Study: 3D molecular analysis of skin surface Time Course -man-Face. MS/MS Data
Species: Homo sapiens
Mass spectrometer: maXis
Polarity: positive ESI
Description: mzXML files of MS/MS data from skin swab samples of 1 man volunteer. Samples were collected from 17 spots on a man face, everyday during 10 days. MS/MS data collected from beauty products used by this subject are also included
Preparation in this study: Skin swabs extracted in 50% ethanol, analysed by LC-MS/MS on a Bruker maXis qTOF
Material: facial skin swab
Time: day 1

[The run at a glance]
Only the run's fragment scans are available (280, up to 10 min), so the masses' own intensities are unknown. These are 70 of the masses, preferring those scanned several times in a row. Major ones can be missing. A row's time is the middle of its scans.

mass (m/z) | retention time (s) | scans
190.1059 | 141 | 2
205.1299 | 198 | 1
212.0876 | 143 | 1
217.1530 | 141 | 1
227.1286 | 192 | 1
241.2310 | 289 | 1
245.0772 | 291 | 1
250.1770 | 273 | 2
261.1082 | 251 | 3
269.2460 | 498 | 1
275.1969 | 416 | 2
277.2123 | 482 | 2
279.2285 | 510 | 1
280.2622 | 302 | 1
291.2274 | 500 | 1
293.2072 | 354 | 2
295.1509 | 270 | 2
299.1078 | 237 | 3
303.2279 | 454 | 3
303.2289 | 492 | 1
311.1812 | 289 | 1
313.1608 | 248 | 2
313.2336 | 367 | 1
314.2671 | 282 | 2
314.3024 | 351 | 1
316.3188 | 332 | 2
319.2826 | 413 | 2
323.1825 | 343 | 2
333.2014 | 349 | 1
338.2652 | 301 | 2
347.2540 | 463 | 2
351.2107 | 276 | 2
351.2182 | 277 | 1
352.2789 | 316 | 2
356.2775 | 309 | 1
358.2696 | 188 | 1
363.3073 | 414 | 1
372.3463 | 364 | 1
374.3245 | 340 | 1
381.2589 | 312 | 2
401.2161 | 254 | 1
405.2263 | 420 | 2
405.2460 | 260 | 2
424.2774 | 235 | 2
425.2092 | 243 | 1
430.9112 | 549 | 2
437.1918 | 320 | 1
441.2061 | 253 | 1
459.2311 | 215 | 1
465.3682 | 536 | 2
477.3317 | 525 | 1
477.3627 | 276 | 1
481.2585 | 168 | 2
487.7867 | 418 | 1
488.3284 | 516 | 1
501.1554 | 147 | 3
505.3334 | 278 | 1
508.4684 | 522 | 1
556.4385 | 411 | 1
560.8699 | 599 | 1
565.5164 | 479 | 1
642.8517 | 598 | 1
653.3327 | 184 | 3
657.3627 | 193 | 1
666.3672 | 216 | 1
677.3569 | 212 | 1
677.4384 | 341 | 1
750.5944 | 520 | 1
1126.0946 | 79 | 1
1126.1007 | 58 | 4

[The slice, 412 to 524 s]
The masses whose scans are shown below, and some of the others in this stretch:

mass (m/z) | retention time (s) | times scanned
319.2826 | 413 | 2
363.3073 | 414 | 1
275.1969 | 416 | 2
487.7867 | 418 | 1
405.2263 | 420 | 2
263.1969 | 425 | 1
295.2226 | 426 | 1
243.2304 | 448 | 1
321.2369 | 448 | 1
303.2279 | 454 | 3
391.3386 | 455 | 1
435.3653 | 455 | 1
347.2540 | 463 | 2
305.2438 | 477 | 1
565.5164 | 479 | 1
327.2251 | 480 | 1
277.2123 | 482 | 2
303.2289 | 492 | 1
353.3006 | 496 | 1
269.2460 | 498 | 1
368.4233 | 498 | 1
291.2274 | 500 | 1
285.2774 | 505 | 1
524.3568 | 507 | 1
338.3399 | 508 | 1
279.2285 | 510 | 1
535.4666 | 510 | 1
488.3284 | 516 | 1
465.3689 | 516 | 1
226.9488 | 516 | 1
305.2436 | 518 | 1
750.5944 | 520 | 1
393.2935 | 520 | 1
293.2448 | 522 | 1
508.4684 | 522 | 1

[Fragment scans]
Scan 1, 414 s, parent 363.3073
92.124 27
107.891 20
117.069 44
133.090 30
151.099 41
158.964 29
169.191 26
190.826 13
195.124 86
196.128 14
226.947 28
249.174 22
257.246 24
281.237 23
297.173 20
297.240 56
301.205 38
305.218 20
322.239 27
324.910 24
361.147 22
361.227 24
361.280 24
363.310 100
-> Tentative composition C20H43O5+. A better scan would help confirm this. Much of the strong signal is not assigned to this ion.

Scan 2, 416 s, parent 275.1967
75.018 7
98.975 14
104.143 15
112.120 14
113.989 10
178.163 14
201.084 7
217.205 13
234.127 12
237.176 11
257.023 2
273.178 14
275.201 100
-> Tentative composition C16H28NaO2+. Another ion of the same compound would help confirm this.

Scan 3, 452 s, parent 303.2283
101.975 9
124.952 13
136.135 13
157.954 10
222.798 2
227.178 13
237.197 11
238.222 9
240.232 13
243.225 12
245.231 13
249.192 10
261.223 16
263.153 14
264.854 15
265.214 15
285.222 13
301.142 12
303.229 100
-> Tentative composition C18H32NaO2+. Another ion of the same compound would help confirm this.

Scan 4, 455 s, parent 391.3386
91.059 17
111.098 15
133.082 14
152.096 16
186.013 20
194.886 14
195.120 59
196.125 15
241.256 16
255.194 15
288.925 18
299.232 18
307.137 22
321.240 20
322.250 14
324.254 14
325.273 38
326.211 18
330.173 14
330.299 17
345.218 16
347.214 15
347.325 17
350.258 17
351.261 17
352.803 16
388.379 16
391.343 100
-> Tentative composition C22H47O5+. A better scan would help confirm this. Much of the strong signal is not assigned to this ion.

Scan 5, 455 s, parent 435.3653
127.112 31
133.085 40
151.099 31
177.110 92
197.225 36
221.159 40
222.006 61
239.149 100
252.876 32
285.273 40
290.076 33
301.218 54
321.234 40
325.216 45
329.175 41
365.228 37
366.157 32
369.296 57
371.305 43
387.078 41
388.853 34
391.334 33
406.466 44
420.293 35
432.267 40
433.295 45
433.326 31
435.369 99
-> Tentative composition C24H51O6+. A better scan would help confirm this. Much of the strong signal is not assigned to this ion.

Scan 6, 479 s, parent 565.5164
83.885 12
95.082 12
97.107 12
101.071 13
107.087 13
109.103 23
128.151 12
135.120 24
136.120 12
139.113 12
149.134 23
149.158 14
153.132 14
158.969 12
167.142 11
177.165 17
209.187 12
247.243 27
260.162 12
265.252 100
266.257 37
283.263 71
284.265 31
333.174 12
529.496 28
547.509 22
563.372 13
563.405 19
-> The ion is C36H69O4+. Much of the strong signal is not assigned to this ion.

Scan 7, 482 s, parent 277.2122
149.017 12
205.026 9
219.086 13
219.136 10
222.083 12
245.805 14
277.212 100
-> Tentative composition C16H30NaO2+. Another ion of the same compound would help confirm this.

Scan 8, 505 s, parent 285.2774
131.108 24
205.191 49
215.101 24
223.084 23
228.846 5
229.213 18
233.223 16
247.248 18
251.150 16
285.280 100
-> Tentative composition C18H37O2+. A better scan would help confirm this. Much of the strong signal is not assigned to this ion.

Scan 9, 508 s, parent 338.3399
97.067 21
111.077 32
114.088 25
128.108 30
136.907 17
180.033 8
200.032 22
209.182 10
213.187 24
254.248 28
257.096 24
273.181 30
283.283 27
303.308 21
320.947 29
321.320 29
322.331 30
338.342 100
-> Tentative composition C22H44NO+. A better scan would help confirm this. Much of the strong signal is not assigned to this ion.

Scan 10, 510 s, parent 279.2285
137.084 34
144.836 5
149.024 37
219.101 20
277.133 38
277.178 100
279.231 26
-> The ion is C16H32NaO2+. Another ion of the same compound would help confirm this. Much of the strong signal is not assigned to this ion.

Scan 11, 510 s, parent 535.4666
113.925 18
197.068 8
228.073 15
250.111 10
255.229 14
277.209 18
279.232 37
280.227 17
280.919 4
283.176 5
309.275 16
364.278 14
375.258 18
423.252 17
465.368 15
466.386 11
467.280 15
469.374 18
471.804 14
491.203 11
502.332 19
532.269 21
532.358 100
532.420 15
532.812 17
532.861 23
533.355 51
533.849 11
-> Tentative composition C32H64NaO4+. Another ion of the same compound would help confirm this. Much of the strong signal is not assigned to this ion.

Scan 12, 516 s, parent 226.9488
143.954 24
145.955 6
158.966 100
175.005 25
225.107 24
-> Likely salt cluster ion.

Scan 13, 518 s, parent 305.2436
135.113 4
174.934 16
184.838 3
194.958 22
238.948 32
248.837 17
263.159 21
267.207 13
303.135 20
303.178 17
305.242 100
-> Tentative composition C18H34NaO2+. Another ion of the same compound would help confirm this.

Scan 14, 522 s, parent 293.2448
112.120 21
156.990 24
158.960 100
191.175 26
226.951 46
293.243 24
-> Tentative composition C17H34NaO2+. Another ion of the same compound would help confirm this. Much of the strong signal is not assigned to this ion.

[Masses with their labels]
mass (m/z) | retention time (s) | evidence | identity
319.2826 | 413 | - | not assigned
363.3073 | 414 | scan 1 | tentatively C20H43O5+ (the spectrum may be mixed)
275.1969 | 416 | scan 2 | tentatively C16H28NaO2+
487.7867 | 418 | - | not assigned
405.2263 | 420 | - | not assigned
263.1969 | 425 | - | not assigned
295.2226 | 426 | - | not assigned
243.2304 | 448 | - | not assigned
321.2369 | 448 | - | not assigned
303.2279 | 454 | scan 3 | tentatively C18H32NaO2+
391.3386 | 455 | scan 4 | tentatively C22H47O5+ (the spectrum may be mixed)
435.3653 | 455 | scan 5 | tentatively C24H51O6+ (the spectrum may be mixed)
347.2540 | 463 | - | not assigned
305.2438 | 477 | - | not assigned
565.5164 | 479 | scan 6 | probably C36H69O4+ (the spectrum may be mixed)
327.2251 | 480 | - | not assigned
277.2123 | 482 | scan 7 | tentatively C16H30NaO2+
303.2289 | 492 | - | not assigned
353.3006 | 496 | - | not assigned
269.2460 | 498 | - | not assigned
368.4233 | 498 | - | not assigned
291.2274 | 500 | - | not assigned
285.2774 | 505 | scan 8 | tentatively C18H37O2+ (the spectrum may be mixed)
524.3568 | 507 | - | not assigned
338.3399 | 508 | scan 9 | tentatively C22H44NO+ (the spectrum may be mixed)
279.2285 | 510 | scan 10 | probably C16H32NaO2+ (the spectrum may be mixed)
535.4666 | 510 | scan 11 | tentatively C32H64NaO4+ (the spectrum may be mixed)
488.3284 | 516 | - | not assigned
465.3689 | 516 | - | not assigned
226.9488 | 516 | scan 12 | probably a salt cluster ion
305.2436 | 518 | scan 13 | tentatively C18H34NaO2+
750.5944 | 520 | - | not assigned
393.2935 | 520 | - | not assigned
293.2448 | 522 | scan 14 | tentatively C17H34NaO2+ (the spectrum may be mixed)
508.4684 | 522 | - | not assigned